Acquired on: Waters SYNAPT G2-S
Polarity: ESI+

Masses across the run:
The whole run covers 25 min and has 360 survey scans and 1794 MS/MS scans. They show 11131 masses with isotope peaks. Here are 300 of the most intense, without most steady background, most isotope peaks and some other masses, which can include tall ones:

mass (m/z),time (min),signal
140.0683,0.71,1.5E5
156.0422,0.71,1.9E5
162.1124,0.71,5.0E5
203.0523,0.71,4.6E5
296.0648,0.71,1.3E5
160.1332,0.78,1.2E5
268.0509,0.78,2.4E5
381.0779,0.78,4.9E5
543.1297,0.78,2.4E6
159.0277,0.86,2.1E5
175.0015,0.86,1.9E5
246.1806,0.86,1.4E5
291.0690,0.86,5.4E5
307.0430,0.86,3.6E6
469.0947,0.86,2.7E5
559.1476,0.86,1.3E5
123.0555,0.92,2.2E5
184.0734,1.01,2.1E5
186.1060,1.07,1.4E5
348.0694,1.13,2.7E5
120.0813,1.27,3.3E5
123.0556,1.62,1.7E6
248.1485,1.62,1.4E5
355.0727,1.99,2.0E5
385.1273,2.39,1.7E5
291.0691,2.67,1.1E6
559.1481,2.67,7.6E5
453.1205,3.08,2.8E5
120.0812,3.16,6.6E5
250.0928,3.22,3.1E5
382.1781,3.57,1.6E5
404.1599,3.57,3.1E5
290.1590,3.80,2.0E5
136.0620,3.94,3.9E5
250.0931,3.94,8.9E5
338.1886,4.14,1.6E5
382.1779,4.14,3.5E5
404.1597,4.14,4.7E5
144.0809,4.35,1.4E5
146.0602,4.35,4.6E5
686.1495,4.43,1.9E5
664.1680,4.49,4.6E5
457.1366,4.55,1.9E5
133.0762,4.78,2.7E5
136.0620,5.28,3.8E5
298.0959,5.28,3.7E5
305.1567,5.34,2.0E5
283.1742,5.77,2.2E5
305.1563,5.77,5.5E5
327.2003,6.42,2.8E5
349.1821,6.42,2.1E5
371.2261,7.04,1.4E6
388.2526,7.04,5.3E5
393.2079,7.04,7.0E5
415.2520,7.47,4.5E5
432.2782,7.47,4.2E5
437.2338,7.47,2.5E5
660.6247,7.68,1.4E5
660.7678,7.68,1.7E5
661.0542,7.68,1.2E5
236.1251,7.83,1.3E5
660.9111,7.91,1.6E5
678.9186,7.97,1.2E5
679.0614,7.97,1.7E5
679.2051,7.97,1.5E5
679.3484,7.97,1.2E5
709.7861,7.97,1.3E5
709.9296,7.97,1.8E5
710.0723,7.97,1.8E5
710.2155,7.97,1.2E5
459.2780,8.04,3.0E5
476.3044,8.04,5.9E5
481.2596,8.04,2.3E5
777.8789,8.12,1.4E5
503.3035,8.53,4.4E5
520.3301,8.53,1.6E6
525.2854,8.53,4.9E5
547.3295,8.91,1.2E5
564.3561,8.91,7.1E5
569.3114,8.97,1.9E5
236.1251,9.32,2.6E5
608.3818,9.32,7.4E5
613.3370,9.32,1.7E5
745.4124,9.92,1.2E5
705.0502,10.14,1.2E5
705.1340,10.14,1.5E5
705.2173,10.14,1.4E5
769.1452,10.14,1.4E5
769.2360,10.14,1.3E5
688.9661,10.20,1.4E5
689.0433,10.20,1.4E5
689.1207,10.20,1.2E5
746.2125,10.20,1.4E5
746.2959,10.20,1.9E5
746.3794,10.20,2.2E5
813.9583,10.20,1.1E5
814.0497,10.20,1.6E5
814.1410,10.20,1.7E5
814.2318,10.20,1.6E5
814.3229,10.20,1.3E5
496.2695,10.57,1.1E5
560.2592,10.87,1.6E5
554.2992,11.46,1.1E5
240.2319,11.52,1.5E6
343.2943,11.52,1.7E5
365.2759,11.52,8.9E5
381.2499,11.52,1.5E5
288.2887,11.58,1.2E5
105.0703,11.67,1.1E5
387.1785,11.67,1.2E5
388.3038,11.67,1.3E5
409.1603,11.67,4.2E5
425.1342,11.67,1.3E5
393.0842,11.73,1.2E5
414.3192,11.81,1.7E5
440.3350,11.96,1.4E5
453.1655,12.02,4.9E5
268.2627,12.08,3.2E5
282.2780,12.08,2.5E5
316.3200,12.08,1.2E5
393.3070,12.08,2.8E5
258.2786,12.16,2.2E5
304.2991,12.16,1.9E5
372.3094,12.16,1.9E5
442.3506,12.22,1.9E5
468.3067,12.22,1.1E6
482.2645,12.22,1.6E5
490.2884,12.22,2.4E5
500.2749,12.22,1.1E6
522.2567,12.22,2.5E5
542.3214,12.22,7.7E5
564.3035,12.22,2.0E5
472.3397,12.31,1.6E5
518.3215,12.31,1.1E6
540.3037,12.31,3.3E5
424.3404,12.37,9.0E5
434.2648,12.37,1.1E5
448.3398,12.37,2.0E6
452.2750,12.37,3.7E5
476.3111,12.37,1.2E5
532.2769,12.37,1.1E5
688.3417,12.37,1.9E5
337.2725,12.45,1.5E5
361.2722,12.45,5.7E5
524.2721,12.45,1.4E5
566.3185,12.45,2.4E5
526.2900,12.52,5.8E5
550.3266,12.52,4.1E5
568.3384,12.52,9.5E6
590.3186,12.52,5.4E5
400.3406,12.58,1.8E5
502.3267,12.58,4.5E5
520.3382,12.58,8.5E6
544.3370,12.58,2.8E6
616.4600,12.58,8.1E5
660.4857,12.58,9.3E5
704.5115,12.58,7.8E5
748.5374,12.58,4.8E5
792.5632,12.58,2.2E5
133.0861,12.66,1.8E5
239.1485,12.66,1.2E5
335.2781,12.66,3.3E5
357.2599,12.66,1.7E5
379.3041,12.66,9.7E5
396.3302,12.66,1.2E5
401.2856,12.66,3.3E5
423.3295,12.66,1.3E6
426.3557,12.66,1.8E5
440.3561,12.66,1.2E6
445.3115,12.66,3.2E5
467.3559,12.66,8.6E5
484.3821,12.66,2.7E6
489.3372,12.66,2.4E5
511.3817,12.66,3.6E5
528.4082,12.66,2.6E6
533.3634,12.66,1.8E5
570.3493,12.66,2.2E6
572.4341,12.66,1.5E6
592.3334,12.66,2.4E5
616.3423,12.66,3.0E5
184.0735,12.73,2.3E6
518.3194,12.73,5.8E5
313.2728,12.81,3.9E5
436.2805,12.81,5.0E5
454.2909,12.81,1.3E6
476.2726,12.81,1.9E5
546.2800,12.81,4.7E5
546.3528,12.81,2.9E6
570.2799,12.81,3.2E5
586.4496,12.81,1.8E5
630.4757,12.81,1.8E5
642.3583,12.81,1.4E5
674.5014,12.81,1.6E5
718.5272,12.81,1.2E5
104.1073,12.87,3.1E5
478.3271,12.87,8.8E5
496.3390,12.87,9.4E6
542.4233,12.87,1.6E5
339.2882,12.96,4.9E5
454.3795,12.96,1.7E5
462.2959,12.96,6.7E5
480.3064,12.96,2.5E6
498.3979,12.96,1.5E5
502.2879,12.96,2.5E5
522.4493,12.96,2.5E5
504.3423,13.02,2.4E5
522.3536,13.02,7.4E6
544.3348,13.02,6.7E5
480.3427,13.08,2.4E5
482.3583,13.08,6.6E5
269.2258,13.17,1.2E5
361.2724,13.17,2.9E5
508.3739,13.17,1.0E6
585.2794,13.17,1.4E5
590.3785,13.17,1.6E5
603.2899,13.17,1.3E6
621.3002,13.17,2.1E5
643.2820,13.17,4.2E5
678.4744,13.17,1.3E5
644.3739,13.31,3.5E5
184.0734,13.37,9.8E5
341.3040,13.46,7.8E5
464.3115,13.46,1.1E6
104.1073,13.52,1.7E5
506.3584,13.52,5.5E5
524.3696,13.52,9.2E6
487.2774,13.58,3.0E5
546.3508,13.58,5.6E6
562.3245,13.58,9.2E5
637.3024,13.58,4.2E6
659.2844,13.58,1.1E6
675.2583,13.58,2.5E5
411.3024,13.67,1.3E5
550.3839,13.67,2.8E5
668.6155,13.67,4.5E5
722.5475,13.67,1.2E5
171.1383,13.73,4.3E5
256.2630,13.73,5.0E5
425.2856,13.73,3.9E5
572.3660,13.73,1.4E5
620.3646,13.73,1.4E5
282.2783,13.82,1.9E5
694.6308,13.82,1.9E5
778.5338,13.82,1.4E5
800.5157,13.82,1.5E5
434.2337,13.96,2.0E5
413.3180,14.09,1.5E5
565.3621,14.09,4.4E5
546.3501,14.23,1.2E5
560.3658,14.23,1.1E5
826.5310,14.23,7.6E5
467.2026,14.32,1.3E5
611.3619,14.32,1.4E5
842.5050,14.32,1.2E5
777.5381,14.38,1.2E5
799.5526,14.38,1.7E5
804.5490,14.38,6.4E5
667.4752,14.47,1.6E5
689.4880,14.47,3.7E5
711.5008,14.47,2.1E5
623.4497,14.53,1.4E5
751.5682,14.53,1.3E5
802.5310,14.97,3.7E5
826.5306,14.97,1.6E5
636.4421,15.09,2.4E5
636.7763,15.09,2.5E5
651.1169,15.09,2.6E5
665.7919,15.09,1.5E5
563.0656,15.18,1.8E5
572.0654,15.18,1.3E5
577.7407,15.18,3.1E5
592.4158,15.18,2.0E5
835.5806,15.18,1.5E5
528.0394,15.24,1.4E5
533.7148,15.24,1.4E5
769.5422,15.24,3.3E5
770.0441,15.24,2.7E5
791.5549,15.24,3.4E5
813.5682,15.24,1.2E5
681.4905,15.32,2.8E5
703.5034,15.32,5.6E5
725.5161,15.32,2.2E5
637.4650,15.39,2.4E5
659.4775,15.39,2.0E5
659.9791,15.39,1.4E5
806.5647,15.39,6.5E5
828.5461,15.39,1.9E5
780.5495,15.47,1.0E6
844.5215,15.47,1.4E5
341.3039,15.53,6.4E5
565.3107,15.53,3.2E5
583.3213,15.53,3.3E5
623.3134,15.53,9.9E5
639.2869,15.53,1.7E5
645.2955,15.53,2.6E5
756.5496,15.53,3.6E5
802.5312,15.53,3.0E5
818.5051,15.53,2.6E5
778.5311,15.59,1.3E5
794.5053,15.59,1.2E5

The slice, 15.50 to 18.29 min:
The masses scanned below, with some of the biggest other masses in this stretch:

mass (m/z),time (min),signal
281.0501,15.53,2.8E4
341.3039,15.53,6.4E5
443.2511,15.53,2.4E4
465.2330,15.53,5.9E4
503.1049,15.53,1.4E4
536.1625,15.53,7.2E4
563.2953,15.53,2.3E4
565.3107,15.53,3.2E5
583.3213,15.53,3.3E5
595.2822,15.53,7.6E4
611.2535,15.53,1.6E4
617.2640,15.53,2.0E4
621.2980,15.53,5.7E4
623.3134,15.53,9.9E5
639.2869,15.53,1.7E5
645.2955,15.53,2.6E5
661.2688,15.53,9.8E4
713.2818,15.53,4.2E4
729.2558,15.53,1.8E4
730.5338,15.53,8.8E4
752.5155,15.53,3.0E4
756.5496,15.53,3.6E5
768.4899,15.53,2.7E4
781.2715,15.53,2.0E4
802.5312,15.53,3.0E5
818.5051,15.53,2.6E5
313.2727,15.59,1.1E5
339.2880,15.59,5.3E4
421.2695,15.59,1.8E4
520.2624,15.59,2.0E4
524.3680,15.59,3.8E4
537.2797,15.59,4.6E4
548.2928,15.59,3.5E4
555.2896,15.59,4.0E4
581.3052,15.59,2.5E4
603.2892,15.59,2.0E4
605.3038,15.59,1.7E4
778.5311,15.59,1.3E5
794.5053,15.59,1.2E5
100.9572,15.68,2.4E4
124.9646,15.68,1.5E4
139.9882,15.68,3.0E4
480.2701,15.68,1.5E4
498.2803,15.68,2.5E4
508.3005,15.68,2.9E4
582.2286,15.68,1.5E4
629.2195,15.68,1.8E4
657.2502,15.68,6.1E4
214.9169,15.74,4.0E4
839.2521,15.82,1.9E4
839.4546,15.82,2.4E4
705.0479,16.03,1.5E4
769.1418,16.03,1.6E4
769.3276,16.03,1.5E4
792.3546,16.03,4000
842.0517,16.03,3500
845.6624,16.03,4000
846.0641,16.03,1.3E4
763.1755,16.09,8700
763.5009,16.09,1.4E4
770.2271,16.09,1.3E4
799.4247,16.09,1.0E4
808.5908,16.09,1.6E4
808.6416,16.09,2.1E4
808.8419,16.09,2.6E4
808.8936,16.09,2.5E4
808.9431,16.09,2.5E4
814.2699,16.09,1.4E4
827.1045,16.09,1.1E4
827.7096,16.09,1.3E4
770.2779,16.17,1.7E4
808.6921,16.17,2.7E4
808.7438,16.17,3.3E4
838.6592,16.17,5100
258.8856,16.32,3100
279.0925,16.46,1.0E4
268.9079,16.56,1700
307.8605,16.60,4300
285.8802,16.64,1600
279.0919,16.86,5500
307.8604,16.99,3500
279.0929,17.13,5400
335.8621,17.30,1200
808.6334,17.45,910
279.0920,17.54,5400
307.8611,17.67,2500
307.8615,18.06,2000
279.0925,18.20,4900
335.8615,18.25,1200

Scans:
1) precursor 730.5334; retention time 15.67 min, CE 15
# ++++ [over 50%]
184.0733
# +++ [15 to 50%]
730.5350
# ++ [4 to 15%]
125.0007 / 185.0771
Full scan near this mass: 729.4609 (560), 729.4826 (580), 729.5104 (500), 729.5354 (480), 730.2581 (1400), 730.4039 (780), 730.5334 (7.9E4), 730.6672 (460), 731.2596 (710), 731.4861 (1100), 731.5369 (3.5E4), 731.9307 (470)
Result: The ion is C40H77NO8P+.
Fragment ions: 730.5350 = C40H77NO8P+ (precursor) | 184.0733 = C5H15NO4P+ | 125.0007 = C2H6O4P+

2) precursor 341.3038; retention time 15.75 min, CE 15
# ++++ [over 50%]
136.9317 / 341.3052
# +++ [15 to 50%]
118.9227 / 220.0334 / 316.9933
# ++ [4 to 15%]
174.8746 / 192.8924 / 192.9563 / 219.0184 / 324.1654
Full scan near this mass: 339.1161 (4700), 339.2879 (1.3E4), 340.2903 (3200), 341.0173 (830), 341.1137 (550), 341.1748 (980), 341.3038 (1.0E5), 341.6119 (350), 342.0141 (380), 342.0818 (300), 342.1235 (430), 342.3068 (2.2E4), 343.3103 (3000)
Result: Tentative composition C21H41O3+. A better scan would help confirm this. Some main peaks are unassigned, so the spectrum may be mixed.

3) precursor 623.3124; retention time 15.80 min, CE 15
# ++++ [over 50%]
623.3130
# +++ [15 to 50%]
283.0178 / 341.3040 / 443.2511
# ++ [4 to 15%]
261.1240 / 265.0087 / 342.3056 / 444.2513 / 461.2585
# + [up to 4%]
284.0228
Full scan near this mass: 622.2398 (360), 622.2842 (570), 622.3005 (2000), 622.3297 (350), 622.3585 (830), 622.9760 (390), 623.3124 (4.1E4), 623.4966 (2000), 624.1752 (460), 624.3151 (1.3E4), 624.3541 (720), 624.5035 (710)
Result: The ion is C27H53NaO12P+.
Fragment ions: 623.3130 = C27H53NaO12P+ (precursor) | 341.3040 = C21H41O3+ | 283.0178 = C6H13NaO9P+ | 265.0087 = C6H11NaO8P+

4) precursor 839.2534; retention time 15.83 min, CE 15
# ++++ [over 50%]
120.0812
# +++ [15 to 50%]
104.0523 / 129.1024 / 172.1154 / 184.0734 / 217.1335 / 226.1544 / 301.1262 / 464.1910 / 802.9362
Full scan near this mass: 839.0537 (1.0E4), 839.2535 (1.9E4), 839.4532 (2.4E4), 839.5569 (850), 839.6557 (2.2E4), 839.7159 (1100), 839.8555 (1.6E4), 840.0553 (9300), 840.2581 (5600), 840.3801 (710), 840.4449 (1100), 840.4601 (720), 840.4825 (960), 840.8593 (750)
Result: Fragments with one fitting formula: 120.0812 C8H10N+. Possible markers: 120.0812 (phenylalanine immonium). No confident formula. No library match. The spectrum may be mixed.

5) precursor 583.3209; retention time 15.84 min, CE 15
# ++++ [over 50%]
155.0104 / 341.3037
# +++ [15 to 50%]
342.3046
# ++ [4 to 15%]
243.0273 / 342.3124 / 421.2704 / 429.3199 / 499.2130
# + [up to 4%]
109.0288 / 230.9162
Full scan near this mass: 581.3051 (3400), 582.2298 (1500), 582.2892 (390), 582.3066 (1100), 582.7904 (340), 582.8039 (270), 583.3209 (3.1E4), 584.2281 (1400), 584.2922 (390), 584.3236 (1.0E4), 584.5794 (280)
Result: Likely the lipid LPI 18:0 (C27H53O12P, [M+H-H2O]+).
Fragment ions: 429.3199 = C24H45O6+ (loss of C3H7O5P) | 421.2704 = C21H42O6P+ (loss of C6H10O5) | 341.3037 = C21H41O3+ | 243.0273 = C6H12O8P+ | 155.0104 = C3H8O5P+

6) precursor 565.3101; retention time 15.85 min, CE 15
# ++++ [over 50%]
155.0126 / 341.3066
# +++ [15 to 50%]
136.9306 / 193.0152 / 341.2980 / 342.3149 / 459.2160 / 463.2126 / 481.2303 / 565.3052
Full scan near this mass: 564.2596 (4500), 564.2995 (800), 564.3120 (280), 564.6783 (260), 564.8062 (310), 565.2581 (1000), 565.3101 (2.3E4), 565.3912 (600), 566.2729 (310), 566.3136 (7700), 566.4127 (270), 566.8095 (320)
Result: Comes out with scan 5, and together they fit one molecule, C27H53O12P, as [M+H-H2O]+ there and [M+H-2H2O]+ here. So this ion is probably C27H50O10P+.

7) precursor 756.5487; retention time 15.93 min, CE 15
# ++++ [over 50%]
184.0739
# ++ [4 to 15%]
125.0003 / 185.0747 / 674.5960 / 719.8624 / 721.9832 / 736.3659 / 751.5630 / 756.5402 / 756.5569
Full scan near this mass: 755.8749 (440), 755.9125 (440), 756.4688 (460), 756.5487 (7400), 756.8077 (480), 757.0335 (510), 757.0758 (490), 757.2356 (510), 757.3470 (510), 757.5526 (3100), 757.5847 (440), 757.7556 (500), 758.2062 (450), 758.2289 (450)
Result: Likely the lipid PC 34:3 (C42H78NO8P, [M+H]+). The spectrum may be mixed.
Fragment ions: 756.5569 = C42H79NO8P+ (precursor) | 184.0739 = C5H15NO4P+ | 125.0003 = C2H6O4P+

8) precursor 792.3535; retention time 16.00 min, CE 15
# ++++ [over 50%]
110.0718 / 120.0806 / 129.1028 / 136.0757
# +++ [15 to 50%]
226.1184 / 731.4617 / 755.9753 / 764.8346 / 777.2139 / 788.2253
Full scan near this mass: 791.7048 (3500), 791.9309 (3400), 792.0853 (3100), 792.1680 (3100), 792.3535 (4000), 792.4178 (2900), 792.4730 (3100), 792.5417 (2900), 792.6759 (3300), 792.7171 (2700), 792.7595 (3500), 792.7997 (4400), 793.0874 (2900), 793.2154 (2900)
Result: Fragments with one fitting formula: 129.1028 C6H13N2O+, 120.0806 C8H10N+. Possible markers: 120.0806 (phenylalanine immonium). No confident formula. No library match. The spectrum may be mixed.

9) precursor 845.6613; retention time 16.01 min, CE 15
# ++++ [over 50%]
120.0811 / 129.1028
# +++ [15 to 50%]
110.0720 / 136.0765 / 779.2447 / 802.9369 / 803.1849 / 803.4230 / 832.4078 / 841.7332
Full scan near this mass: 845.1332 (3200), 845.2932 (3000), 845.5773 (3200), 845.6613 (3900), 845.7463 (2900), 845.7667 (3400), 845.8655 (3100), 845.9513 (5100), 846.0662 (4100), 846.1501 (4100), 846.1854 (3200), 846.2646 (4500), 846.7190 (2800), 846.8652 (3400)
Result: Fragments with one fitting formula: 136.0765 C8H10NO+, 129.1028 C6H13N2O+, 120.0811 C8H10N+. Possible markers: 136.0765 (tyrosine immonium), 120.0811 (phenylalanine immonium). No confident formula. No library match. The spectrum may be mixed.

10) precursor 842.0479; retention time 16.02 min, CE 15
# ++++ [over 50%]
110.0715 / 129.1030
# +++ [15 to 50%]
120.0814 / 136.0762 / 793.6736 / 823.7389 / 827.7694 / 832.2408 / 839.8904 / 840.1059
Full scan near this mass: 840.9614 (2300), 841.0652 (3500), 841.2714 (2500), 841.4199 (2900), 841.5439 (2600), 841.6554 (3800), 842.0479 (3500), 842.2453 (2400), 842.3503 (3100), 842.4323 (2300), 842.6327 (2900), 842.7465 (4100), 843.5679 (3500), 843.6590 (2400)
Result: Fragments with one fitting formula: 136.0762 C8H10NO+, 129.1030 C6H13N2O+, 120.0814 C8H10N+. Possible markers: 136.0762 (tyrosine immonium), 120.0814 (phenylalanine immonium). No confident formula. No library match. The spectrum may be mixed.

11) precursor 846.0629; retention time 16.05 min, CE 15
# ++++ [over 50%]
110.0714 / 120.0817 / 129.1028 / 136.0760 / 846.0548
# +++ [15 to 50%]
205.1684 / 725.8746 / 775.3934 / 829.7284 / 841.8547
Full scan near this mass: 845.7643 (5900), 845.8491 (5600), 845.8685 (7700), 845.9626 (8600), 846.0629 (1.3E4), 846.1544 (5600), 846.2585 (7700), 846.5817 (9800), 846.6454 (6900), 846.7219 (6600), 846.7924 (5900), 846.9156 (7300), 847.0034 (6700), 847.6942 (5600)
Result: Fragments with one fitting formula: 136.0760 C8H10NO+, 129.1028 C6H13N2O+, 120.0817 C8H10N+. Possible markers: 136.0760 (tyrosine immonium), 120.0817 (phenylalanine immonium). No confident formula. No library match. The spectrum may be mixed.

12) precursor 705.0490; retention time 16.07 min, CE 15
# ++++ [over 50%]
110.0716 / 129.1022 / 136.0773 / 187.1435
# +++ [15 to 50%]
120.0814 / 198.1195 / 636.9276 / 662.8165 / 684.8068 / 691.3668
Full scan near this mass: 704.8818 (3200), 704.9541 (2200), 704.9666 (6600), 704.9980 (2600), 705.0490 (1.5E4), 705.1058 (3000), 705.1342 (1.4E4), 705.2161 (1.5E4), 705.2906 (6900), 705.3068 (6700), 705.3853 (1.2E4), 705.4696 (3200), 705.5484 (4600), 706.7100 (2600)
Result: Fragments with one fitting formula: 120.0814 C8H10N+. Possible markers: 120.0814 (phenylalanine immonium). No confident formula. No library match. The spectrum may be mixed.

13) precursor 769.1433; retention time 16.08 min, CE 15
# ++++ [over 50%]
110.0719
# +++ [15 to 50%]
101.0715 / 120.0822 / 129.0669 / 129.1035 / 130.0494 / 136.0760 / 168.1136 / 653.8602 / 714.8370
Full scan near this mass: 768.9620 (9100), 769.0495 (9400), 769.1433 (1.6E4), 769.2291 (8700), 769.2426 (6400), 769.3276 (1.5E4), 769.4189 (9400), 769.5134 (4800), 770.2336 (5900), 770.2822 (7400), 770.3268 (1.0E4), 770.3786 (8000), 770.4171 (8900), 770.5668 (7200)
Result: Fragments with one fitting formula: 136.0760 C8H10NO+, 130.0494 C5H8NO3+, 101.0715 C4H9N2O+. Possible markers: 136.0760 (tyrosine immonium). No confident formula. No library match. The spectrum may be mixed.

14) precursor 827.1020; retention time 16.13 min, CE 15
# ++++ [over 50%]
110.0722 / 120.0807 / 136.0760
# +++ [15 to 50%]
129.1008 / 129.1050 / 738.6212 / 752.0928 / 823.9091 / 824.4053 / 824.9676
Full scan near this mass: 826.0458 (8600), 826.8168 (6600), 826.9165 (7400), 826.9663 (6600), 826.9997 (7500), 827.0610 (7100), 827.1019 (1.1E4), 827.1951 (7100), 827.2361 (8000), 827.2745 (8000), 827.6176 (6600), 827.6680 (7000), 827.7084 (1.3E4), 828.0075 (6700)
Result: Fragments with one fitting formula: 136.0760 C8H10NO+, 120.0807 C8H10N+. Possible markers: 136.0760 (tyrosine immonium), 120.0807 (phenylalanine immonium). No confident formula. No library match. The spectrum may be mixed.

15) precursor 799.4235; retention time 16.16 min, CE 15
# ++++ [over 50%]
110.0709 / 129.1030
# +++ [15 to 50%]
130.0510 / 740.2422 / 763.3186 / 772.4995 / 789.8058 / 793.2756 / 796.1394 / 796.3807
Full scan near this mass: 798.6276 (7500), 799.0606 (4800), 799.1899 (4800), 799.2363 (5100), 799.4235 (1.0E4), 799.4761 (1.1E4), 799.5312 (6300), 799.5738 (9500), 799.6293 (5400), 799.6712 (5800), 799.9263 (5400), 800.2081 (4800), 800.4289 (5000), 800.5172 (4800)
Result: Fragments with one fitting formula: 129.1030 C6H13N2O+, 110.0709 C5H8N3+. Possible markers: 110.0709 (histidine immonium). No confident formula. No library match. The spectrum may be mixed.

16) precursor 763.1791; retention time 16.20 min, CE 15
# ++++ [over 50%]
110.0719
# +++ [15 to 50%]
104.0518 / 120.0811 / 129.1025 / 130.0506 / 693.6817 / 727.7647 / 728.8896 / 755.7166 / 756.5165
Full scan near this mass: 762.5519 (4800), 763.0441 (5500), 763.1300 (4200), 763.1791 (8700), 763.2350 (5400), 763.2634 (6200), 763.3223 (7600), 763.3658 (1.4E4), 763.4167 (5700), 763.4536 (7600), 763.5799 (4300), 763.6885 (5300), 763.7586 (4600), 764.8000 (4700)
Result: Fragments with one fitting formula: 130.0506 C5H8NO3+, 129.1025 C6H13N2O+, 120.0811 C8H10N+. Possible markers: 120.0811 (phenylalanine immonium). No confident formula. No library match. The spectrum may be mixed.

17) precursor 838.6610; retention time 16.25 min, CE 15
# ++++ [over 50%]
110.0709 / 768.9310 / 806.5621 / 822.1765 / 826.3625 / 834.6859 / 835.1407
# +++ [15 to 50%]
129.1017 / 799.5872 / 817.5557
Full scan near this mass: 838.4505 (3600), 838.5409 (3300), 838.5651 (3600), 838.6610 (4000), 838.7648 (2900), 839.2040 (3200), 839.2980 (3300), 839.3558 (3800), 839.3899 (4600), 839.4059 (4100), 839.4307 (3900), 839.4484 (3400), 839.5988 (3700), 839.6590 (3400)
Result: Fragments with one fitting formula: 110.0709 C5H8N3+. Possible markers: 110.0709 (histidine immonium). No confident formula. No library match. The spectrum may be mixed.

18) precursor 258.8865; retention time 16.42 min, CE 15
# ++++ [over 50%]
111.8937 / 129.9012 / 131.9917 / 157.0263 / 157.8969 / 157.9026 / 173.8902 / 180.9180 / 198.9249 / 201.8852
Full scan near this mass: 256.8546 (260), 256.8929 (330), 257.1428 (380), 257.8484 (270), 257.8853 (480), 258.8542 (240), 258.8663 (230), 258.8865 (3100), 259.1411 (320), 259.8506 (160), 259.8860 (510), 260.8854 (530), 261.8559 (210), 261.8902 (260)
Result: No confident formula. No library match.

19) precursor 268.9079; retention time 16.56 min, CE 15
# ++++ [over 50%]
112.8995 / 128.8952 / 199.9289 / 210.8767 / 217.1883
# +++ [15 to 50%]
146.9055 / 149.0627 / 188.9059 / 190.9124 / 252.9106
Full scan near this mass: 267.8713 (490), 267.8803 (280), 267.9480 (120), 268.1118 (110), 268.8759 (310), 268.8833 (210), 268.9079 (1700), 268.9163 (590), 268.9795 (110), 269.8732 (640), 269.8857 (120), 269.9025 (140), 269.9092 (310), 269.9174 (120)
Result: No confident formula. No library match. The spectrum may be mixed.

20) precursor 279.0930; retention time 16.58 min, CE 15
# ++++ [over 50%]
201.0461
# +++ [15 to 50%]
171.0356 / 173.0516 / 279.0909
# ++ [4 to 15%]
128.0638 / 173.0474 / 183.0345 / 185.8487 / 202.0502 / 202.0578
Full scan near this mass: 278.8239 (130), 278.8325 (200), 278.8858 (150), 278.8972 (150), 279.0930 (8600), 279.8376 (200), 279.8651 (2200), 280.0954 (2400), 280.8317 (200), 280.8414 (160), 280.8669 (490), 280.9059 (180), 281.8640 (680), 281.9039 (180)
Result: [M+H]+ of C18H15OP; best candidate, uncertain: Triphenylphosphine oxide, O=P(c1ccccc1)(c1ccccc1)c1ccccc1. A better scan would help confirm this.
Fragment ions: 279.0909 = C18H16OP+ (precursor) | 201.0461 = C12H10OP+ (loss of C6H6)
Candidates for C18H15OP [M+H]+, with the chance of each: Triphenylphosphine oxide, O=P(c1ccccc1)(c1ccccc1)c1ccccc1: 0.69 | not listed: 0.31

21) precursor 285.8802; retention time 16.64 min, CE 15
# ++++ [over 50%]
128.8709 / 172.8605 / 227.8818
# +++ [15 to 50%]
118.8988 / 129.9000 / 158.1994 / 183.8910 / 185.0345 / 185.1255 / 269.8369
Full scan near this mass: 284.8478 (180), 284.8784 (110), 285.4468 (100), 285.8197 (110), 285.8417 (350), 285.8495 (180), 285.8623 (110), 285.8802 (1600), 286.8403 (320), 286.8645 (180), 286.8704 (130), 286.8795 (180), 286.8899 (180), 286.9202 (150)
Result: No confident formula. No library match. The spectrum may be mixed.

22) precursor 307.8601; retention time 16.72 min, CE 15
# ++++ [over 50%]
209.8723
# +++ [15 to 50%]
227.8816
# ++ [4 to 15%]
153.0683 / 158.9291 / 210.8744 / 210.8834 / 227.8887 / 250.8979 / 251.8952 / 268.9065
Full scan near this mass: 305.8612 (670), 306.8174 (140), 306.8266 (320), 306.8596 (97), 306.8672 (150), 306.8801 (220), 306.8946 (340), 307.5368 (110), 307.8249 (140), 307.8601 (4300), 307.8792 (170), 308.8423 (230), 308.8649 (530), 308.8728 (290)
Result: Likely inorganic or metal-containing ion.

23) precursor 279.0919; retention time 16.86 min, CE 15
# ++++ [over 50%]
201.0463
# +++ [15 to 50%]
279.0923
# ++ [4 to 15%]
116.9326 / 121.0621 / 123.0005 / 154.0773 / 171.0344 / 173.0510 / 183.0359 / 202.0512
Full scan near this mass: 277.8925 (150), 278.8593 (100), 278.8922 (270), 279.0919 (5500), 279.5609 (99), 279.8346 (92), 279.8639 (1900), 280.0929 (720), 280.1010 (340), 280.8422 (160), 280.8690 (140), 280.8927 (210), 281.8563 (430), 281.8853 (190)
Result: [M+H]+ of C18H15OP; best candidate, uncertain: Triphenylphosphine oxide, O=P(c1ccccc1)(c1ccccc1)c1ccccc1. A better scan would help confirm this.
Fragment ions: 279.0923 = C18H16OP+ (precursor) | 201.0463 = C12H10OP+ (loss of C6H6) | 123.0005 = C6H4OP+ (loss of C12H12)
Candidates for C18H15OP [M+H]+, with the chance of each: Triphenylphosphine oxide, O=P(c1ccccc1)(c1ccccc1)c1ccccc1: 0.70 | not listed: 0.30

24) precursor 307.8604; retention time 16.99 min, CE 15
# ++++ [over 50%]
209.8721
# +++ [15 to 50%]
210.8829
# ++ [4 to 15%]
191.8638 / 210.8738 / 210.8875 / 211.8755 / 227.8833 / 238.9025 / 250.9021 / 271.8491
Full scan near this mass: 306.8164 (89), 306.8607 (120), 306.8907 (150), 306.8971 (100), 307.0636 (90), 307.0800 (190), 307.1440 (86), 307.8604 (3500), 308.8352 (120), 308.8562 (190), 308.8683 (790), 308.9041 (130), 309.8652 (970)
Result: Likely inorganic or metal-containing ion. A better scan would help confirm this.

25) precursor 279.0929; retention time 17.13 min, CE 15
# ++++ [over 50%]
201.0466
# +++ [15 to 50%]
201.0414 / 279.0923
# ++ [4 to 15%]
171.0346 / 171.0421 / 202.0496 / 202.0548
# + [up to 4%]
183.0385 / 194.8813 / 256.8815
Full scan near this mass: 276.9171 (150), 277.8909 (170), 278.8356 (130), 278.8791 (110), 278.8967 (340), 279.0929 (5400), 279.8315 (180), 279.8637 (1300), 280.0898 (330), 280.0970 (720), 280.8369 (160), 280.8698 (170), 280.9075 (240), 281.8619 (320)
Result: [M+H]+ of C18H15OP; best candidate, uncertain: Triphenylphosphine oxide, O=P(c1ccccc1)(c1ccccc1)c1ccccc1. A better scan would help confirm this.
Fragment ions: 279.0923 = C18H16OP+ (precursor) | 201.0466 = C12H10OP+ (loss of C6H6)
Candidates for C18H15OP [M+H]+, with the chance of each: Triphenylphosphine oxide, O=P(c1ccccc1)(c1ccccc1)c1ccccc1: 0.67 | not listed: 0.33

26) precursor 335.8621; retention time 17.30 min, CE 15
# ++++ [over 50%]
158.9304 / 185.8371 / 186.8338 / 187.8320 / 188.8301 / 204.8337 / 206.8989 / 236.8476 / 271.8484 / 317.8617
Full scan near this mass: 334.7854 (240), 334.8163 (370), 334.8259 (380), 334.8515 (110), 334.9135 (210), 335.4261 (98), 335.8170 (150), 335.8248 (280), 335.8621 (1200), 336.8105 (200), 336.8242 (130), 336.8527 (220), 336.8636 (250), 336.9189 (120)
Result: Precursor loses CH2O2 + H2O to 271.8484. No confident formula. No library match. The spectrum may be mixed.

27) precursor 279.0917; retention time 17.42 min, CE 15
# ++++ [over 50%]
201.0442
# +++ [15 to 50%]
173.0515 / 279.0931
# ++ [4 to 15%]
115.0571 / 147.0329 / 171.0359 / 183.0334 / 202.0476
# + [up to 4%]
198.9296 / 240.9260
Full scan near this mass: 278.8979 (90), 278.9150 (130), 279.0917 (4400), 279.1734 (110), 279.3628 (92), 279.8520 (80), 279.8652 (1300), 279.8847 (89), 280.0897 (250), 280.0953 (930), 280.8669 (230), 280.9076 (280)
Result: The ion is C18H16OP+. A better scan would help confirm this. Some main peaks are unassigned, so the spectrum may be mixed.

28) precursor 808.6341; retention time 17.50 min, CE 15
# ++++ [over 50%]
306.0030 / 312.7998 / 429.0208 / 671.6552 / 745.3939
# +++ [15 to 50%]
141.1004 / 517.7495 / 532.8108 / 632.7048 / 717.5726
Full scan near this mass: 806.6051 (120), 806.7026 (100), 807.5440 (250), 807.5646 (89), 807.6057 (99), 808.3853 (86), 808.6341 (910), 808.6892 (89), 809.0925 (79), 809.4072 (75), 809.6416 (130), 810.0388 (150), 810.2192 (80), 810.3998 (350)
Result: Precursor loses C3H9NO2 to 717.5726. No confident formula. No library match.

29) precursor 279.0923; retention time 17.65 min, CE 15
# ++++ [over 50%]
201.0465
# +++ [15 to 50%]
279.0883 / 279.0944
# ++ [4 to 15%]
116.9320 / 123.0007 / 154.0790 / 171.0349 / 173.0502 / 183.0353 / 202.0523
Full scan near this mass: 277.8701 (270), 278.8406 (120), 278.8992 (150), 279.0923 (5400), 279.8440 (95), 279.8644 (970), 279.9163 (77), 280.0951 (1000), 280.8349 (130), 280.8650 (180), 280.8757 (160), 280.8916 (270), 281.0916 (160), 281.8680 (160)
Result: [M+H]+ of C18H15OP; best candidate, uncertain: Triphenylphosphine oxide, O=P(c1ccccc1)(c1ccccc1)c1ccccc1. A better scan would help confirm this.
Fragment ions: 279.0944 = C18H16OP+ (precursor) | 201.0465 = C12H10OP+ (loss of C6H6)
Candidates for C18H15OP [M+H]+, with the chance of each: Triphenylphosphine oxide, O=P(c1ccccc1)(c1ccccc1)c1ccccc1: 0.70 | not listed: 0.30

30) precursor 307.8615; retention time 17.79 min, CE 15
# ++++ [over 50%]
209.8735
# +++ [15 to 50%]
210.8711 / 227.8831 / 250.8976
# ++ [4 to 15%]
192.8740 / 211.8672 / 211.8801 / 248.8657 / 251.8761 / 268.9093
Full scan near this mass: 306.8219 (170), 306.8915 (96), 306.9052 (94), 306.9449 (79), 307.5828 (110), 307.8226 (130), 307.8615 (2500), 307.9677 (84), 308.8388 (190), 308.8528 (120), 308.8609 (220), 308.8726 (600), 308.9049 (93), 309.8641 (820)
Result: Likely inorganic or metal-containing ion.

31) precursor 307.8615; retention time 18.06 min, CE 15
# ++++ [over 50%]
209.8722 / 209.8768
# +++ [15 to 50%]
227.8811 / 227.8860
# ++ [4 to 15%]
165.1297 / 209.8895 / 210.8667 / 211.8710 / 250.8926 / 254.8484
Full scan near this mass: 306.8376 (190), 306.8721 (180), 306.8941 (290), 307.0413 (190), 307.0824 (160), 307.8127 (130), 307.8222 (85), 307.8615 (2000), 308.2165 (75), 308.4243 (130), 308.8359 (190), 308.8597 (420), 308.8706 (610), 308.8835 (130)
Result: Likely inorganic or metal-containing ion. A better scan would help confirm this.

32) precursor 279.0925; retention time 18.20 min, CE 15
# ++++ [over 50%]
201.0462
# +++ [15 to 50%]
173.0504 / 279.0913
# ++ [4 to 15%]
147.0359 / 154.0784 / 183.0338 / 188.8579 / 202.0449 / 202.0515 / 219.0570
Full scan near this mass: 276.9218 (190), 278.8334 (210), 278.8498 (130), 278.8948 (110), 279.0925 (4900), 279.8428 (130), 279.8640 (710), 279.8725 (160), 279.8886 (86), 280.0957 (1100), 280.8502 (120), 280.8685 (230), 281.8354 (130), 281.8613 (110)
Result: Triphenylphosphine oxide, O=P(c1ccccc1)(c1ccccc1)c1ccccc1; C18H15OP, [M+H]+. No standard was run. A better scan would help confirm this.
Fragment ions: 279.0913 = C18H16OP+ (precursor) | 201.0462 = C12H10OP+ (*P(=O)(c1ccccc1)c1ccccc1)
Candidates for C18H15OP [M+H]+, with the chance of each: Triphenylphosphine oxide, O=P(c1ccccc1)(c1ccccc1)c1ccccc1: 0.93 | not listed: 0.07

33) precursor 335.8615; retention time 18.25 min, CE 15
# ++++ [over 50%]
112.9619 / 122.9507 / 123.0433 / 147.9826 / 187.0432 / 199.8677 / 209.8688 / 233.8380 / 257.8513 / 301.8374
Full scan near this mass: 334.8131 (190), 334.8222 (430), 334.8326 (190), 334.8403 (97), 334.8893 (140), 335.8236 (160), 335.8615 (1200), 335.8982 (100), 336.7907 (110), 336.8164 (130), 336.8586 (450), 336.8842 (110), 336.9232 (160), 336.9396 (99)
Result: No confident formula. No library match.

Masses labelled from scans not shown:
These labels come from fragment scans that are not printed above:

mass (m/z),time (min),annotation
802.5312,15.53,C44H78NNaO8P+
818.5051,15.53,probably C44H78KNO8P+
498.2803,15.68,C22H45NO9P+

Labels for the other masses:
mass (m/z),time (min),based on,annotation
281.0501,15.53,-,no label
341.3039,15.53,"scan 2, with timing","C21H41O3+, probably an in-source fragment of the molecule that gives 583.3213 (likely LPI 18:0)"
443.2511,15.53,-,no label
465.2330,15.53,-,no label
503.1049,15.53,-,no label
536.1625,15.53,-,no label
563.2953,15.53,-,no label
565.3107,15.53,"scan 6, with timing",probably [M+H-2H2O]+ of the molecule that gives 583.3213 (likely LPI 18:0)
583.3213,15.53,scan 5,"likely LPI 18:0, C27H53O12P [M+H-H2O]+"
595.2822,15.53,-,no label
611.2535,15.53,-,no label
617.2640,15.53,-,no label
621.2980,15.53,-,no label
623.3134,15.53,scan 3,C27H53NaO12P+
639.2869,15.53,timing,probably [M+K]+ of the molecule that gives 583.3213 (likely LPI 18:0)
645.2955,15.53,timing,probably [M+2Na-H]+ of the molecule that gives 583.3213 (likely LPI 18:0)
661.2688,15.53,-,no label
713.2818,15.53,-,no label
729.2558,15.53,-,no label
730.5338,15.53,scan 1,"C40H77NO8P+, which with 752.5155 and 768.4899 fits [M+H]+ of C40H76NO8P"
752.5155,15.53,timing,probably [M+Na]+ of the molecule that gives 730.5338 (C40H76NO8P)
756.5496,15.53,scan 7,"likely PC 34:3, C42H78NO8P [M+H]+ (the spectrum may be mixed)"
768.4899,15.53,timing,probably [M+K]+ of the molecule that gives 730.5338 (C40H76NO8P)
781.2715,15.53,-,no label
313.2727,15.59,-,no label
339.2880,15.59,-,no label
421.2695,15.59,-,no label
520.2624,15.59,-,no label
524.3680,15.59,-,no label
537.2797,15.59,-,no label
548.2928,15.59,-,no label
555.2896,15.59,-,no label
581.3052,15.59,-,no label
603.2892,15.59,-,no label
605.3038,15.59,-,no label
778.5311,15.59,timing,probably [M+Na]+ of the molecule that gives 756.5496 (likely PC 34:3)
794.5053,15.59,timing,probably [M+K]+ of the molecule that gives 756.5496 (likely PC 34:3)
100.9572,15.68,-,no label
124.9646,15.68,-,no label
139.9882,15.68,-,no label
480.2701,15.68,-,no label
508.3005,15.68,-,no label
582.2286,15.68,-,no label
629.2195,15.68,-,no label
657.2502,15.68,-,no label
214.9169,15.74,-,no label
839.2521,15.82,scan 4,no label
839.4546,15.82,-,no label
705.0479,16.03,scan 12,no label
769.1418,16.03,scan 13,no label
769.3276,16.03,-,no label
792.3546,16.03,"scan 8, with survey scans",probably an isotope peak of 791.6992
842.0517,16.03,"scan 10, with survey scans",probably an isotope peak of 841.7021
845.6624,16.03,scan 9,no label
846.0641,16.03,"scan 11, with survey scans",probably an isotope peak of 845.7173
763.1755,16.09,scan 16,no label
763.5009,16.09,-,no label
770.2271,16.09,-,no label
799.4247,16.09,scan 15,no label
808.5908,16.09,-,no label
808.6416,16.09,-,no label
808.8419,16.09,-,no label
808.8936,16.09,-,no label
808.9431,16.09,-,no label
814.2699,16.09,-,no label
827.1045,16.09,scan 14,no label
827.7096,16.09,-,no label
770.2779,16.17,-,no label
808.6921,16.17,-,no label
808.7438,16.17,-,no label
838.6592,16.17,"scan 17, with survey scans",probably an isotope peak of 838.3259
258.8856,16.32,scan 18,no label
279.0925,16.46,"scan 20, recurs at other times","tentatively Triphenylphosphine oxide, C18H15OP [M+H]+, usually a lab contaminant (perhaps background, or a peak's tail)"
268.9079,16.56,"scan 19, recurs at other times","no label (perhaps background, or a peak's tail)"
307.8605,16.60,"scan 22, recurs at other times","probably an inorganic or metal-containing ion (perhaps background, or a peak's tail)"
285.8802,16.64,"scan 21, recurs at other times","no label (perhaps background, or a peak's tail)"
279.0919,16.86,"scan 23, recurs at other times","tentatively Triphenylphosphine oxide, C18H15OP [M+H]+, usually a lab contaminant (perhaps background, or a peak's tail)"
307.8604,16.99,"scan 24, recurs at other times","probably an inorganic or metal-containing ion (perhaps background, or a peak's tail)"
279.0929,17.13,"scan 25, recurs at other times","tentatively Triphenylphosphine oxide, C18H15OP [M+H]+, usually a lab contaminant (perhaps background, or a peak's tail)"
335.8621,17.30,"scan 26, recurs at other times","no label (perhaps background, or a peak's tail)"
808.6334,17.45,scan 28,no label
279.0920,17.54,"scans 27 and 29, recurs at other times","tentatively Triphenylphosphine oxide, C18H15OP [M+H]+, usually a lab contaminant (perhaps background, or a peak's tail)"
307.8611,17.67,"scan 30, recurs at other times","probably an inorganic or metal-containing ion (perhaps background, or a peak's tail)"
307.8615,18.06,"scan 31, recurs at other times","probably an inorganic or metal-containing ion (perhaps background, or a peak's tail)"
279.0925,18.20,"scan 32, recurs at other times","likely Triphenylphosphine oxide, C18H15OP [M+H]+, usually a lab contaminant (perhaps background, or a peak's tail)"
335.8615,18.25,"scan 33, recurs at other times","no label (perhaps background, or a peak's tail)"

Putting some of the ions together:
- At 15.53 min, 3 masses probably come from one molecule, likely PC 34:3 (C42H78NO8P): 756.5496 [M+H]+, 778.5311 [M+Na]+ and 794.5053 [M+K]+.
- At 15.53 min, 5 masses probably come from one molecule, likely LPI 18:0 (C27H53O12P): 583.3213 [M+H-H2O]+, 639.2869 [M+K]+, 565.3107 [M+H-2H2O]+, 645.2955 [M+2Na-H]+ and 341.3039 fragment.
- At 15.53 min, 3 masses probably come from one molecule, C40H76NO8P: 730.5338 [M+H]+, 752.5155 [M+Na]+ and 768.4899 [M+K]+.